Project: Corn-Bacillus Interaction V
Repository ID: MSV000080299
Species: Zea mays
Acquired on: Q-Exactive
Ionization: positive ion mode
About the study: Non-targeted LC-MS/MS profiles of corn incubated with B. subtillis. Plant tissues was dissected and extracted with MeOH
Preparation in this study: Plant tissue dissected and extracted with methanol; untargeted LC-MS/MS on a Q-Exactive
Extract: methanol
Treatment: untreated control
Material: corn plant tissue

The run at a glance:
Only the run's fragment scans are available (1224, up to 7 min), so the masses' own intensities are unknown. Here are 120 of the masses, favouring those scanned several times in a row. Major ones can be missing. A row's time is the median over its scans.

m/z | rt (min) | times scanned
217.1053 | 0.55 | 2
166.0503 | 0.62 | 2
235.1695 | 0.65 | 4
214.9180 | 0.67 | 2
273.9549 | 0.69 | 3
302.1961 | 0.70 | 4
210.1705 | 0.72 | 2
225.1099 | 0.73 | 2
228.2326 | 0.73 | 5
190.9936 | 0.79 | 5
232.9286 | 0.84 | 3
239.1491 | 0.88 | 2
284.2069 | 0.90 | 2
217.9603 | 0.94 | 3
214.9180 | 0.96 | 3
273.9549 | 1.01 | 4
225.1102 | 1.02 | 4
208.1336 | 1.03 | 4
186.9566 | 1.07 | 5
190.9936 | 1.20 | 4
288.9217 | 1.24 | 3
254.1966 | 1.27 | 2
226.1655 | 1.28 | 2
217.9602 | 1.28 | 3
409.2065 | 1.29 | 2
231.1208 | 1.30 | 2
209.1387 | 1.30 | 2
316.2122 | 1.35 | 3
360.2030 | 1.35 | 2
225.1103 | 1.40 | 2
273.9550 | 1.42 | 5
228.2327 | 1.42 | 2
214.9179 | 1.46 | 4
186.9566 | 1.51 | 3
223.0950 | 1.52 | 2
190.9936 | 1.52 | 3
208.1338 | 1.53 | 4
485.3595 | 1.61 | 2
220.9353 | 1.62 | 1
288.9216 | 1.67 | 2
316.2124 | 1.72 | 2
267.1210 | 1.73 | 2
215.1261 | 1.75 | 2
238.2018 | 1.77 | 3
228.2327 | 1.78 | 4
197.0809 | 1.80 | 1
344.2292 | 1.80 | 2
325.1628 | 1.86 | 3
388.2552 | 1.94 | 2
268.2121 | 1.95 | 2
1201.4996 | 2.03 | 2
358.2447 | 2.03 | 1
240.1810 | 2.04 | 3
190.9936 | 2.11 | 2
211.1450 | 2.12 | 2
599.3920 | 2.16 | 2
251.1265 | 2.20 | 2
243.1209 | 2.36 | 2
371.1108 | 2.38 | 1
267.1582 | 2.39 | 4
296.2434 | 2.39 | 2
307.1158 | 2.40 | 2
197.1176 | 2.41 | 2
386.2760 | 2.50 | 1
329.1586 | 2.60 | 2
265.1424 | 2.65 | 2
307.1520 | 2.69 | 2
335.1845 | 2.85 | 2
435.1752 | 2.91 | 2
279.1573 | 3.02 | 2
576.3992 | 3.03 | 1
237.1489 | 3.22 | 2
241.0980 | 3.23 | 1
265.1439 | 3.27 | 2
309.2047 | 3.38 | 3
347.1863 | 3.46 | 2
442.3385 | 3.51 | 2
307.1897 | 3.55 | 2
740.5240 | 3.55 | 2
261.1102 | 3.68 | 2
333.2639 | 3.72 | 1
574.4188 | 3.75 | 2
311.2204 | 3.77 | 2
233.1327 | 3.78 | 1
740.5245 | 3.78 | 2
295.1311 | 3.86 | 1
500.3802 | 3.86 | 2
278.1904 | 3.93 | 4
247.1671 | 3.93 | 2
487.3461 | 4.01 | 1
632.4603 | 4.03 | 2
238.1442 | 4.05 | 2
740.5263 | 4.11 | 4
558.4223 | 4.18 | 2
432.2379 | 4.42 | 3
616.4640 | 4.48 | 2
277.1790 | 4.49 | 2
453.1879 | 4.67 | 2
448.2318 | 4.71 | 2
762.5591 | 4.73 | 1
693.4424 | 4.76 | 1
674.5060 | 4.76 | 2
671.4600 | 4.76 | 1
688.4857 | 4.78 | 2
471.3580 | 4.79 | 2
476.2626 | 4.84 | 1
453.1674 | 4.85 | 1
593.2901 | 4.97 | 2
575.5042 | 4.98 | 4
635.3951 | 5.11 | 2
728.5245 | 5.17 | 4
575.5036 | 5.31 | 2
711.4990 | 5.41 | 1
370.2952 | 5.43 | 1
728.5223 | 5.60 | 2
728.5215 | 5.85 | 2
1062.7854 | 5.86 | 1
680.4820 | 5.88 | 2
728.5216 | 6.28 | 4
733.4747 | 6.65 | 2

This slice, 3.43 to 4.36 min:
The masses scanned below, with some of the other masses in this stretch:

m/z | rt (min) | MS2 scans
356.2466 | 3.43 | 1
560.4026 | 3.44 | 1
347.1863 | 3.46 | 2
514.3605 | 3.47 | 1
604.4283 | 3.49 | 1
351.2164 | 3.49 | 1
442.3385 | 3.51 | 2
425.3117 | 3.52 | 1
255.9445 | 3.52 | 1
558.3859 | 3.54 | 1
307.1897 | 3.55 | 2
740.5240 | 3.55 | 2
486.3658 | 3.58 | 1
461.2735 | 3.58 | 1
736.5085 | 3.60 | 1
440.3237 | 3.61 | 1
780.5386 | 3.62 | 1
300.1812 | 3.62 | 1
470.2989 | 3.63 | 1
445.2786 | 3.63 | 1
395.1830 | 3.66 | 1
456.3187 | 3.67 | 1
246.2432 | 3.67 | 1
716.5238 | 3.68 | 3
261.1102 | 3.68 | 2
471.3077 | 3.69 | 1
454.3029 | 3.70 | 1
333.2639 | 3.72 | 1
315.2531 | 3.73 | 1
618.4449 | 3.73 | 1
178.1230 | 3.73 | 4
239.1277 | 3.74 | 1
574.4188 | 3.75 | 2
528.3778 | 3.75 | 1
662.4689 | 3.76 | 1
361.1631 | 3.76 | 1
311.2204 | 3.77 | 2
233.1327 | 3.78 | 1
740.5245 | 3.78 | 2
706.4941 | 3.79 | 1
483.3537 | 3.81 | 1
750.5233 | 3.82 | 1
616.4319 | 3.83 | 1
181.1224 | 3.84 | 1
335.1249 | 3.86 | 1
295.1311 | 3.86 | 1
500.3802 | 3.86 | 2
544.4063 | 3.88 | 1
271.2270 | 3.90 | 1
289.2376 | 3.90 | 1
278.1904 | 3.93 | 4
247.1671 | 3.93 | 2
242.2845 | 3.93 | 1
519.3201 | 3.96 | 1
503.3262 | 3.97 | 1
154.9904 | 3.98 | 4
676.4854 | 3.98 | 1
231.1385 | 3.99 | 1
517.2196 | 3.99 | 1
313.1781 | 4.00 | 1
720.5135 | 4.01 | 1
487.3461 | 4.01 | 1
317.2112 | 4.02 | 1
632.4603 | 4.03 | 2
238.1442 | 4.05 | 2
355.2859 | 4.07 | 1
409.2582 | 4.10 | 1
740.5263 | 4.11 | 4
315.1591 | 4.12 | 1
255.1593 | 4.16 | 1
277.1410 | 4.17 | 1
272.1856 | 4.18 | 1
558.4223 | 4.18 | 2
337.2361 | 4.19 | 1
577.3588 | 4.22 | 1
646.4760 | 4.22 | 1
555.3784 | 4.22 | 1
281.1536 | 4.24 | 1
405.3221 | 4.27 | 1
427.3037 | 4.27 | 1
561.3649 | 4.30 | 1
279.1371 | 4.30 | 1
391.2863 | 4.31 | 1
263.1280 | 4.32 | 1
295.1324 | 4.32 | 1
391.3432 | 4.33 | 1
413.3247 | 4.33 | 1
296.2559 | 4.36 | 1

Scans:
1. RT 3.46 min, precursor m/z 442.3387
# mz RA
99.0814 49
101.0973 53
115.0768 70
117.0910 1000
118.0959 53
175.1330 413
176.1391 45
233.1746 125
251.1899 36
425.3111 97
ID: Likely PPG (7), CC(O)COC(C)COC(C)COC(C)COC(C)COC(C)COC(C)CO (C21H44O8, [M+NH4]+). Confidence 0.75. Class: Organooxygen compounds.
Chance of each structure for C21H44O8 [M+NH4]+: 75% PPG (7), CC(O)COC(C)COC(C)COC(C)COC(C)COC(C)COC(C)CO; 4% CC(O)COCC(C)OCC(C)OCC(C)OCC(C)OCC(C)OCC(C)O; 21% none of these
Assigned peaks: m/z 99.0814 C6H11O+; m/z 117.0910 C6H13O2+; m/z 175.1330 C9H19O3+; m/z 233.1746 C12H25O4+; m/z 425.3111 C21H45O8+

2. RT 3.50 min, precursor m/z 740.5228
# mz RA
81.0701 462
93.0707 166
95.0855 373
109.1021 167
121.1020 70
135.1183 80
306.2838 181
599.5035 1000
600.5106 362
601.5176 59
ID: PE 36:4, C41H74NO8P, [M+H]+; phosphatidylethanolamine by its class-specific fragments.
Assigned peaks: m/z 81.0701 C6H9+; m/z 93.0707 C7H9+; m/z 95.0855 C7H11+; m/z 109.1021 C8H13+; m/z 121.1020 C9H13+; m/z 599.5035 C39H67O4+; m/z 600.5106 C35H71NO4P+; m/z 601.5176 C39H69O4+

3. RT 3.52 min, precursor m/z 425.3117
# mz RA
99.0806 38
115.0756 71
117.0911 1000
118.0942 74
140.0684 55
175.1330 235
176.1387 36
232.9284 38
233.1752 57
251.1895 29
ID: Elutes with scan 1, and together they fit one molecule, C21H44O8, as [M+NH4]+ there and [M+H]+ here. Tentatively PPG (7), CC(O)COC(C)COC(C)COC(C)COC(C)COC(C)COC(C)CO (C21H44O8, [M+H]+). Confidence 0.68. Class: Organooxygen compounds.
Chance of each structure for C21H44O8 [M+H]+: 68% PPG (7), CC(O)COC(C)COC(C)COC(C)COC(C)COC(C)COC(C)CO; 7% CC(O)COCC(C)OCC(C)OCC(C)OCC(C)OCC(C)OCC(C)O; 6% OCCCOCCCOCCCOCCCOCCCOCCCOCCCO; 19% none of these
Assigned peaks: m/z 115.0756 C6H11O2+; m/z 117.0911 C6H13O2+; m/z 175.1330 C9H19O3+; m/z 233.1752 C12H25O4+

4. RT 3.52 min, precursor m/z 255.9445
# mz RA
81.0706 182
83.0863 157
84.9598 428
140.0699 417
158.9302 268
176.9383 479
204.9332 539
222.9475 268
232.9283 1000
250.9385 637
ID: Reads as inorganic or metal-containing ion. Confidence 0.80.

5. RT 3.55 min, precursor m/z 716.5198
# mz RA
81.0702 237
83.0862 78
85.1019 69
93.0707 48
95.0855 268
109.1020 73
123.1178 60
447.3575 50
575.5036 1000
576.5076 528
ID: PE 34:2, C39H74NO8P, [M+H]+; phosphatidylethanolamine by its class-specific fragments.
Assigned peaks: m/z 81.0702 C6H9+; m/z 83.0862 C6H11+; m/z 85.1019 C6H13+; m/z 93.0707 C7H9+; m/z 95.0855 C7H11+; m/z 109.1020 C8H13+; m/z 123.1178 C9H15+; m/z 447.3575 C25H52O4P+; m/z 575.5036 C37H67O4+

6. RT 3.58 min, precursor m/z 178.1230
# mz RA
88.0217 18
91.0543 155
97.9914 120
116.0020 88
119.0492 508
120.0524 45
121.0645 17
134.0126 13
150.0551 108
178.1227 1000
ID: Composition C11H16NO+; not identified further. Confidence 0.96.
Assigned peaks: m/z 91.0543 C7H7+; m/z 119.0492 C8H7O+; m/z 178.1227 C11H16NO+ (precursor)

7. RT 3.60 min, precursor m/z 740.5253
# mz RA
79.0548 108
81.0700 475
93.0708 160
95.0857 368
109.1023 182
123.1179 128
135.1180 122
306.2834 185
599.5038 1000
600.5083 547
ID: Fragments are those of a phosphatidylethanolamine. Mass fits PE 36:4, C41H74NO8P, as [M+H]+.
Assigned peaks: m/z 79.0548 C6H7+; m/z 81.0700 C6H9+; m/z 93.0708 C7H9+; m/z 95.0857 C7H11+; m/z 599.5038 C39H67O4+; m/z 600.5083 C35H71NO4P+

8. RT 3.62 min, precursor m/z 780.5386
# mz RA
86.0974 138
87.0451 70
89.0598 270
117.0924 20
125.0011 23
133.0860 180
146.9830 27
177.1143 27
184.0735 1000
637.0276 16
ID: Fragments with one fitting formula: 89.0598 C4H9O2+, 87.0451 C4H7O2+, 86.0974 C5H12N+. No confident formula. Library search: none.

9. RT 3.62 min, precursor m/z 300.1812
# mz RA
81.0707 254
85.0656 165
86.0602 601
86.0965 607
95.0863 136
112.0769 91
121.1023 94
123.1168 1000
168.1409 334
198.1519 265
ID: Composition C15H26NO5+; not identified further. A better scan would help confirm this. Confidence 0.97.
Assigned peaks: m/z 81.0707 C6H9+; m/z 85.0656 C5H9O+; m/z 86.0602 C4H8NO+; m/z 86.0965 C5H12N+; m/z 95.0863 C7H11+; m/z 123.1168 C9H15+

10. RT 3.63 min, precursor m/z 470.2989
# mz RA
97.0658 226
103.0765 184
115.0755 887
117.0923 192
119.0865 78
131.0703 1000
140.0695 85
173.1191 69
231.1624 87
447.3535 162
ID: Fragments with one fitting formula: 119.0865 C9H11+, 97.0658 C6H9O+. No confident formula. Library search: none.

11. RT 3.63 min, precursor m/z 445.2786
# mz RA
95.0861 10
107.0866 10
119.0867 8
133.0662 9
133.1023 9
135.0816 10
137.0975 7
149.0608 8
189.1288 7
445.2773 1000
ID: Composition C21H42NaO8+; not identified further. This ion alone may not settle the call.

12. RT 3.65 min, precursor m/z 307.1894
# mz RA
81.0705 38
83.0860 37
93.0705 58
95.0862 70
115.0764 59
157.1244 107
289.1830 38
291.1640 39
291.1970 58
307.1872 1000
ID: Fragments with one fitting formula: 115.0764 C6H11O2+, 95.0862 C7H11+, 93.0705 C7H9+, 83.0860 C6H11+, 81.0705 C6H9+. No confident formula. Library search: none.

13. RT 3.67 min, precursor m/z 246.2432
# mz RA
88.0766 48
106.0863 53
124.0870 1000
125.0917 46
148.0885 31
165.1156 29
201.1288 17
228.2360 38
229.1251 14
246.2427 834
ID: Composition C14H32NO2+; not identified further.

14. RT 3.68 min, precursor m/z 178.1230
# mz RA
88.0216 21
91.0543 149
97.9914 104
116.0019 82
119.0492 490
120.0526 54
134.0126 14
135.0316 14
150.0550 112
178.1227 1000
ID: Composition C11H16NO+; not identified further. Confidence 0.96.
Assigned peaks: m/z 91.0543 C7H7+; m/z 119.0492 C8H7O+; m/z 178.1227 C11H16NO+ (precursor)

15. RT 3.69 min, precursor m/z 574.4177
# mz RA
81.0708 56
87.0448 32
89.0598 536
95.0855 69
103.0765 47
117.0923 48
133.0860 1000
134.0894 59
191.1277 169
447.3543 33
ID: C27H60NO11+; most likely C27H56O11 as [M+NH4]+. No structure assigned. Confidence 0.89. Class: Organooxygen compounds.
Chance of each structure for C27H56O11 [M+NH4]+: 14% CC(CO)OCC(C)OCC(C)OCC(C)OCC(C)OCC(C)OCC(C)OCCOCCOCCO (in silico); 86% none of these
Assigned peaks: m/z 81.0708 C6H9+; m/z 89.0598 C4H9O2+; m/z 95.0855 C7H11+; m/z 133.0860 C6H13O3+; m/z 191.1277 C9H19O4+

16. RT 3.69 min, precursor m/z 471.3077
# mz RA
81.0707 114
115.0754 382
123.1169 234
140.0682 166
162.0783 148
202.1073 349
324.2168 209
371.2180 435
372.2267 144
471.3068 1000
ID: Best ion formula, uncertain: C24H43N2O7+. A better scan would help confirm this. Confidence 0.81.
Assigned peaks: m/z 81.0707 C6H9+; m/z 115.0754 C6H11O2+; m/z 123.1169 C9H15+; m/z 162.0783 C9H10N2O+•; m/z 202.1073 C9H16NO4+; m/z 324.2168 C18H30NO4+; m/z 371.2180 C18H31N2O6+; m/z 372.2267 C18H32N2O6+•; m/z 471.3068 C24H43N2O7+ (precursor)

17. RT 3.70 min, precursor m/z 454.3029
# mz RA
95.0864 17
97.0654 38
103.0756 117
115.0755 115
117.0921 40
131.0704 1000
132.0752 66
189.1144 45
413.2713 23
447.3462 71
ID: Best ion formula, uncertain: C21H44NO9+. Confidence 0.66.
Assigned peaks: m/z 103.0756 C5H11O2+; m/z 115.0755 C6H11O2+; m/z 131.0704 C6H11O3+

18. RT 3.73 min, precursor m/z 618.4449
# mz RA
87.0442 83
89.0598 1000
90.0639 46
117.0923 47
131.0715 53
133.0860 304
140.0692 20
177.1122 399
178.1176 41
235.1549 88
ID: C29H64NO12+; most likely C29H60O12 as [M+NH4]+. No structure assigned. Confidence 0.89. Class: Organooxygen compounds.
Chance of each structure for C29H60O12 [M+NH4]+: 10% CC(CO)OCC(C)OCC(C)OCC(C)OCC(C)OCC(C)OCC(C)OCCOCCOCCOCCO (in silico); 90% none of these
Assigned peaks: m/z 87.0442 C4H7O2+; m/z 89.0598 C4H9O2+; m/z 133.0860 C6H13O3+; m/z 177.1122 C8H17O4+; m/z 235.1549 C11H23O5+

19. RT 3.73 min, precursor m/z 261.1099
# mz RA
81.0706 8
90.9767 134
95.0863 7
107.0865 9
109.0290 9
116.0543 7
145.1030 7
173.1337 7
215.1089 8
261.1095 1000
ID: Best ion formula, uncertain: C13H18NaO4+. This ion alone may not settle the call.

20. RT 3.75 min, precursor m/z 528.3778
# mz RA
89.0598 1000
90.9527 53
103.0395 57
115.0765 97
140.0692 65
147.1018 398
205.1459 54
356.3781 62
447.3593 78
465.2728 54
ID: Fragments with one fitting formula: 103.0395 C4H7O3+, 89.0598 C4H9O2+. No confident formula. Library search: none.

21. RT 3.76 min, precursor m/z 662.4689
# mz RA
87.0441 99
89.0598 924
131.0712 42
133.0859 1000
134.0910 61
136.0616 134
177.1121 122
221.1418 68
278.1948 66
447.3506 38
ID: C31H68NO13+; most likely C31H64O13 as [M+NH4]+. No structure assigned. Confidence 0.74.
Chance of each structure for C31H64O13 [M+NH4]+: 19% CCCCCCCOCCOCCOCCOCCOCCOCCOCCOCCOCCOCCOCCOCCO; 7% CC(CO)OCC(C)OCC(C)OCC(C)OCC(C)OCC(C)OCC(C)OCCOCCOCCOCCOCCO (in silico); 74% none of these
Assigned peaks: m/z 87.0441 C4H7O2+; m/z 89.0598 C4H9O2+; m/z 131.0712 C6H11O3+; m/z 133.0859 C6H13O3+; m/z 177.1121 C8H17O4+; m/z 278.1948 C13H28NO5+

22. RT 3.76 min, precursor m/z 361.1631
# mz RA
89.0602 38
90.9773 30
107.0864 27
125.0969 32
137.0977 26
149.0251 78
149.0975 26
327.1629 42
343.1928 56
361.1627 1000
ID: Best ion formula, uncertain: C20H25O6+. A better scan would help confirm this.

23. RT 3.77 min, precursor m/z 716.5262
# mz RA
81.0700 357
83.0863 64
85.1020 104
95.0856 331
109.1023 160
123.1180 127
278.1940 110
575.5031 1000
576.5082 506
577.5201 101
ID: Lipid: PE 34:2 (C39H74NO8P, [M+H]+).
Assigned peaks: m/z 81.0700 C6H9+; m/z 83.0863 C6H11+; m/z 85.1020 C6H13+; m/z 95.0856 C7H11+; m/z 109.1023 C8H13+; m/z 575.5031 C37H67O4+; m/z 576.5082 C33H71NO4P+; m/z 577.5201 C37H69O4+

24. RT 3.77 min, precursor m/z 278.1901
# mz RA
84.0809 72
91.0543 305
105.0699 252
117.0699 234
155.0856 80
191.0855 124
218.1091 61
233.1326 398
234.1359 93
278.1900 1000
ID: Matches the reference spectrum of Amitriptyline. Formula C20H23N, ion [M+H]+, structure c1ccc2c(c1)CCc1ccccc1C2=CCCN(C)C. Belongs to Benzenoids > Dibenzocycloheptenes.
Assigned peaks: m/z 84.0809 C5H10N+; m/z 91.0543 C7H7+ benzyl/tropylium; m/z 105.0699 C8H9+; m/z 117.0699 C9H9+; m/z 155.0856 C12H11+; m/z 191.0855 C15H11+; m/z 218.1091 C17H14+•; m/z 233.1326 C18H17+; m/z 278.1900 C20H24N+ (precursor)

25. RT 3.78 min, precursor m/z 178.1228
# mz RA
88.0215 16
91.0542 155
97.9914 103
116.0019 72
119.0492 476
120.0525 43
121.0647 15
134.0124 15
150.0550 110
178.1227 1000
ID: Composition C11H16NO+; not identified further. Confidence 0.96.
Assigned peaks: m/z 91.0542 C7H7+; m/z 119.0492 C8H7O+; m/z 178.1227 C11H16NO+ (precursor)

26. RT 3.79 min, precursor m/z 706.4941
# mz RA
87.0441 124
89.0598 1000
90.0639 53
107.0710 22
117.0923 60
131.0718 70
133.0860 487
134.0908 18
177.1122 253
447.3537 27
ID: C33H72NO14+; most likely C33H68O14 as [M+NH4]+. No structure assigned. Confidence 0.77.
Chance of each structure for C33H68O14 [M+NH4]+: 20% CCCCCCCOCCOCCOCCOCCOCCOCCOCCOCCOCCOCCOCCOCCOCCO (in silico); 80% none of these
Assigned peaks: m/z 87.0441 C4H7O2+; m/z 89.0598 C4H9O2+; m/z 133.0860 C6H13O3+; m/z 177.1122 C8H17O4+

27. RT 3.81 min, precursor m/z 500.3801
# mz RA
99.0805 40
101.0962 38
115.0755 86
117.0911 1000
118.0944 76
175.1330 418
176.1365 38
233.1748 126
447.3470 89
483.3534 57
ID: Likely PPG (8), CC(O)COC(C)COC(C)COC(C)COC(C)COC(C)COC(C)COC(C)CO (C24H50O9, [M+NH4]+). Confidence 0.77. Class: Organooxygen compounds.
Chance of each structure for C24H50O9 [M+NH4]+: 77% PPG (8), CC(O)COC(C)COC(C)COC(C)COC(C)COC(C)COC(C)COC(C)CO; 5% OCCCOCCCOCCCOCCCOCCCOCCCOCCCOCCCO; 4% CC(O)COC(C)COC(C)COC(C)COCC(C)OCC(C)OCC(C)OCC(C)O; 14% none of these
Assigned peaks: m/z 99.0805 C6H11O+; m/z 115.0755 C6H11O2+; m/z 117.0911 C6H13O2+; m/z 175.1330 C9H19O3+; m/z 233.1748 C12H25O4+; m/z 483.3534 C24H51O9+

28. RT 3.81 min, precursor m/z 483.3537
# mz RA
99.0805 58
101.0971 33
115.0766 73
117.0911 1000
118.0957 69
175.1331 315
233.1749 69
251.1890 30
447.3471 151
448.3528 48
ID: Elutes with scan 27, and the two masses fit one molecule, C24H50O9, as [M+NH4]+ there and [M+H]+ here. Tentatively PPG (8), CC(O)COC(C)COC(C)COC(C)COC(C)COC(C)COC(C)COC(C)CO (C24H50O9, [M+H]+). Confidence 0.62. Class: Organooxygen compounds.
Chance of each structure for C24H50O9 [M+H]+: 62% PPG (8), CC(O)COC(C)COC(C)COC(C)COC(C)COC(C)COC(C)COC(C)CO; 6% CC(O)COC(C)COC(C)COC(C)COCC(C)OCC(C)OCC(C)OCC(C)O; 6% OCCCOCCCOCCCOCCCOCCCOCCCOCCCOCCCO; 26% none of these
Assigned peaks: m/z 99.0805 C6H11O+; m/z 117.0911 C6H13O2+; m/z 175.1331 C9H19O3+; m/z 233.1749 C12H25O4+

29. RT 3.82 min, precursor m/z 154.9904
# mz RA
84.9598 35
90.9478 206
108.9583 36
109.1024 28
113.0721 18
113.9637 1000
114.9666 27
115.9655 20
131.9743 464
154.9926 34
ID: Reads as inorganic or metal-containing ion. Confidence 0.80.

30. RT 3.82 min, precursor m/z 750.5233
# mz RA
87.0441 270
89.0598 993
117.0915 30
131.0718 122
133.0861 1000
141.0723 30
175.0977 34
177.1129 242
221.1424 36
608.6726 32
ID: Fragments with one fitting formula: 89.0598 C4H9O2+, 87.0441 C4H7O2+. No confident formula. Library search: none.

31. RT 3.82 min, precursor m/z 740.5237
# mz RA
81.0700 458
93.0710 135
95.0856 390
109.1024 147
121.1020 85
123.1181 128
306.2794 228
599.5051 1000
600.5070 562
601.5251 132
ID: Fragments are those of a phosphatidylethanolamine. Mass fits PE 36:4, C41H74NO8P, as [M+H]+.
Assigned peaks: m/z 81.0700 C6H9+; m/z 95.0856 C7H11+; m/z 121.1020 C9H13+; m/z 306.2794 C20H36NO+; m/z 599.5051 C39H67O4+

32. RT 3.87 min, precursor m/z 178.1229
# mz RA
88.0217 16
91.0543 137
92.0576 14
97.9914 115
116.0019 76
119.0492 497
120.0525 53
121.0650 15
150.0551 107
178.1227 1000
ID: Composition C11H16NO+; not identified further. Confidence 0.96.
Assigned peaks: m/z 91.0543 C7H7+; m/z 119.0492 C8H7O+; m/z 178.1227 C11H16NO+ (precursor)

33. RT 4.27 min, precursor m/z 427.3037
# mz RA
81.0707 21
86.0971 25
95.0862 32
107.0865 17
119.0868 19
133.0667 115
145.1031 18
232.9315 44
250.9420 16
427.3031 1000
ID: Fragments with one fitting formula: 107.0865 C8H11+, 95.0862 C7H11+, 86.0971 C5H12N+, 81.0707 C6H9+. No confident formula. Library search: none.

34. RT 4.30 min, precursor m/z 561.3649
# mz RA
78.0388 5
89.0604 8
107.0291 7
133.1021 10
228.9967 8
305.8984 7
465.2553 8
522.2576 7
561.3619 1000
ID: Composition C27H54NaO10+; not identified further. This ion alone may not settle the call.

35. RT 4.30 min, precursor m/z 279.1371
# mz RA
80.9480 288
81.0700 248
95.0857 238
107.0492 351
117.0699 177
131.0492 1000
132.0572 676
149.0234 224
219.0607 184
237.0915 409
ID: Ranked ion formulas (unconfirmed): C19H19O2+, score 0.51; C11H23N2O4S+, score 0.36. If C19H19O2+: fragment formulas: 237.0915 C16H13O2+, 131.0492 C9H7O+, 117.0699 C9H9+, 107.0492 C7H7O+, 95.0857 C7H11+, 81.0700 C6H9+. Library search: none.

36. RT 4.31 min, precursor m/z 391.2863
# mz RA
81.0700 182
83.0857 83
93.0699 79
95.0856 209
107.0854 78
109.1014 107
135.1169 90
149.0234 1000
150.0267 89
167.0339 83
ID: C24H39O4+; most likely C24H38O4 as [M+H]+. No structure assigned. Confidence 0.86.
Assigned peaks: m/z 81.0700 C6H9+; m/z 83.0857 C6H11+; m/z 93.0699 C7H9+; m/z 95.0856 C7H11+; m/z 107.0854 C8H11+; m/z 109.1014 C8H13+; m/z 135.1169 C10H15+; m/z 149.0234 C8H5O3+; m/z 167.0339 C8H7O4+

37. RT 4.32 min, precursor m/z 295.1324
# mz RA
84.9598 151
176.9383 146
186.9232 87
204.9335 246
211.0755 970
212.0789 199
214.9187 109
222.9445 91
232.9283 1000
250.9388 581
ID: No confident formula. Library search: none.

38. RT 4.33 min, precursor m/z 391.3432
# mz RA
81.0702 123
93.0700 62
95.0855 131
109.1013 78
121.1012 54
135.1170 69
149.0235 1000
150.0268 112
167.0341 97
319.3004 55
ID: Fragments with one fitting formula: 135.1170 C10H15+, 121.1012 C9H13+, 109.1013 C8H13+, 95.0855 C7H11+, 93.0700 C7H9+, 81.0702 C6H9+. No confident formula. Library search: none.

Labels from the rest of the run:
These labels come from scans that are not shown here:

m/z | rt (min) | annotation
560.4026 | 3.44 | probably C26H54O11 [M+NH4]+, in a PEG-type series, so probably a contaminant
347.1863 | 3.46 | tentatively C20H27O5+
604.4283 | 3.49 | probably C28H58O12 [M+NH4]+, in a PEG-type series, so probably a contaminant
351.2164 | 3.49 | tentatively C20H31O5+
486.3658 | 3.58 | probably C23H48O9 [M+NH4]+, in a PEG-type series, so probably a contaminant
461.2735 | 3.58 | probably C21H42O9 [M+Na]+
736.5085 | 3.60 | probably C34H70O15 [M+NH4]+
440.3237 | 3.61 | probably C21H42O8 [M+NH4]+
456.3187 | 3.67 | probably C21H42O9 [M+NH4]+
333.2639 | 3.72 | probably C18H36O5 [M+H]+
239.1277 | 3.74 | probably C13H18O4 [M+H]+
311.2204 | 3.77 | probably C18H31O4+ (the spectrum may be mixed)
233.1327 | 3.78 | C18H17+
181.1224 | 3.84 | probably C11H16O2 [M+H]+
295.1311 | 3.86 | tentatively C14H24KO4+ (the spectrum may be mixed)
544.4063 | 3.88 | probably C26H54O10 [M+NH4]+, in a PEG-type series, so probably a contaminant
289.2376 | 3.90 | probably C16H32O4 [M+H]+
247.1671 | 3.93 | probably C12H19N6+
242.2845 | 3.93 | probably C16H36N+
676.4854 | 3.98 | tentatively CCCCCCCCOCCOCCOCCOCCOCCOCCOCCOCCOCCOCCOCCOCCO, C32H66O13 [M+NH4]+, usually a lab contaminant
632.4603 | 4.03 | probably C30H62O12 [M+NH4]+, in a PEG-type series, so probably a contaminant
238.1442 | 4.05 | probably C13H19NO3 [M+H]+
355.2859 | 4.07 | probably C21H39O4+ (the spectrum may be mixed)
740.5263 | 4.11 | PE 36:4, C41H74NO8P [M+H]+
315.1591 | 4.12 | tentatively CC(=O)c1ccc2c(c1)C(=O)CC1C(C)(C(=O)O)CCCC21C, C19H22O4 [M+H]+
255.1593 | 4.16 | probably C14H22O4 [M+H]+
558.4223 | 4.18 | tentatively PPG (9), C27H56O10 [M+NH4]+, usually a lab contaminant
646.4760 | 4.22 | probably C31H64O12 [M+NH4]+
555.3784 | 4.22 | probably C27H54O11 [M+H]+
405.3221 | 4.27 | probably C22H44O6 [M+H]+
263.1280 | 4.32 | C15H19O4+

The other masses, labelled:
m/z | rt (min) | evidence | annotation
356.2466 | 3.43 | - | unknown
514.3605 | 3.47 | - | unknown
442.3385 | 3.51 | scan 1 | likely PPG (7), C21H44O8 [M+NH4]+, usually a lab contaminant
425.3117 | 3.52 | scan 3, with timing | probably [M+H]+ of the molecule that gives 442.3385 (likely PPG (7)), usually a lab contaminant
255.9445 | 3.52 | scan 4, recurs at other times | probably an inorganic or metal-containing ion (perhaps background, or a peak's tail)
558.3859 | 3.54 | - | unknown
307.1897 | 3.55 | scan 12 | unknown
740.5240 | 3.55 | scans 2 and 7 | PE 36:4, C41H74NO8P [M+H]+
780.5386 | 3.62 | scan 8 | unknown
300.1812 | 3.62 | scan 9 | probably C15H26NO5+
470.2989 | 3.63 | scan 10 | unknown
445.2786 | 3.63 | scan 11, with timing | probably [M+Na]+ of the molecule that gives 440.3237 (C21H42O8)
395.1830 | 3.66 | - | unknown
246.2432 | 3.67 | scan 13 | probably C14H32NO2+
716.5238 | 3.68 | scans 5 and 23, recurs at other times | PE 34:2, C39H74NO8P [M+H]+ (perhaps background, or a peak's tail)
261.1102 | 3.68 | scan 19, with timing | probably [M+Na]+ of the molecule that gives 239.1277 (C13H18O4)
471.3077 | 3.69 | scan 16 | tentatively C24H43N2O7+
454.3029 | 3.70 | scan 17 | tentatively C21H44NO9+
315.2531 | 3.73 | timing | probably [M+H-H2O]+ of the molecule that gives 333.2639 (C18H36O5)
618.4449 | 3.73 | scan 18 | probably C29H60O12 [M+NH4]+, in a PEG-type series, so probably a contaminant
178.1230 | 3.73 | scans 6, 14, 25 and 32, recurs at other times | C11H16NO+ (perhaps background, or a peak's tail)
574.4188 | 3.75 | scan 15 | probably C27H56O11 [M+NH4]+, in a PEG-type series, so probably a contaminant
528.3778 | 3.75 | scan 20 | unknown
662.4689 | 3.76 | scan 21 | probably C31H64O13 [M+NH4]+, in a PEG-type series, so probably a contaminant
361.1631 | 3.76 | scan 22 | tentatively C20H25O6+
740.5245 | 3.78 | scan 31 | PE 36:4, C41H74NO8P [M+H]+
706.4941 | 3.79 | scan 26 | probably C33H68O14 [M+NH4]+, in a PEG-type series, so probably a contaminant
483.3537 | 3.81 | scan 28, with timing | probably [M+H]+ of the molecule that gives 500.3802 (likely PPG (8)), usually a lab contaminant
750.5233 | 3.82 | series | likely a PEG-type polymer or detergent, one of a series with steps of C2H4O
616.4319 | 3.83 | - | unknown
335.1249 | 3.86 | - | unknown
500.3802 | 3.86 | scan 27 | likely PPG (8), C24H50O9 [M+NH4]+, usually a lab contaminant
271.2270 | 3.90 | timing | probably [M+H-H2O]+ of the molecule that gives 289.2376 (C16H32O4)
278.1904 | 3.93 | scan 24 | putatively Amitriptyline, C20H23N [M+H]+
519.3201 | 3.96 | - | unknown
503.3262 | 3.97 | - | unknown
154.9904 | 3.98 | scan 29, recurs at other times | probably an inorganic or metal-containing ion (perhaps background, or a peak's tail)
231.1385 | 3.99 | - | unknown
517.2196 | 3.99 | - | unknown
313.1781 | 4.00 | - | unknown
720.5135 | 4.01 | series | likely a PEG-type polymer or detergent, one of a series with steps of C2H4O
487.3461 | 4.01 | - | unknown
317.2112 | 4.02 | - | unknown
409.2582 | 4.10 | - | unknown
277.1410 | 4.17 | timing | probably [M+Na]+ of the molecule that gives 255.1593 (C14H22O4)
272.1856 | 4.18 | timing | probably [M+NH4]+ of the molecule that gives 255.1593 (C14H22O4)
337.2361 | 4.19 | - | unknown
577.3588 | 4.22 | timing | probably [M+Na]+ of the molecule that gives 555.3784 (C27H54O11)
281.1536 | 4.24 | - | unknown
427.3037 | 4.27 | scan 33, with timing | probably [M+Na]+ of the molecule that gives 405.3221 (C22H44O6)
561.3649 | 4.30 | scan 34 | probably C27H54NaO10+
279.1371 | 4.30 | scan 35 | unknown
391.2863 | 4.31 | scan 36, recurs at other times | probably C24H38O4 [M+H]+ (perhaps background, or a peak's tail)
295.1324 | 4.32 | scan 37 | unknown
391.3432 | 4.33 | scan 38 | unknown
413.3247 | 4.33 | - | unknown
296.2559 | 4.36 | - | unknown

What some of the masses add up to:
- At 3.51 min, 2 masses probably come from one molecule, likely PPG (7) (C21H44O8), usually a lab contaminant: 442.3385 [M+NH4]+ and 425.3117 [M+H]+.
- At 3.61 min, 2 masses probably come from one molecule, C21H42O8: 440.3237 [M+NH4]+ and 445.2786 [M+Na]+.
- At 3.72 min, 2 masses probably come from one molecule, C18H36O5: 333.2639 [M+H]+ and 315.2531 [M+H-H2O]+.
- At 3.74 min, 2 masses probably come from one molecule, C13H18O4: 239.1277 [M+H]+ and 261.1102 [M+Na]+.
- At 3.86 min, 2 masses probably come from one molecule, likely PPG (8) (C24H50O9), usually a lab contaminant: 500.3802 [M+NH4]+ and 483.3537 [M+H]+.
- At 3.90 min, 2 masses probably come from one molecule, C16H32O4: 289.2376 [M+H]+ and 271.2270 [M+H-H2O]+.
- At 4.16 min, 3 masses probably come from one molecule, C14H22O4: 255.1593 [M+H]+, 277.1410 [M+Na]+ and 272.1856 [M+NH4]+.
- At 4.22 min, 2 masses probably come from one molecule, C27H54O11: 555.3784 [M+H]+ and 577.3588 [M+Na]+.
- At 4.27 min, 2 masses probably come from one molecule, C22H44O6: 405.3221 [M+H]+ and 427.3037 [M+Na]+.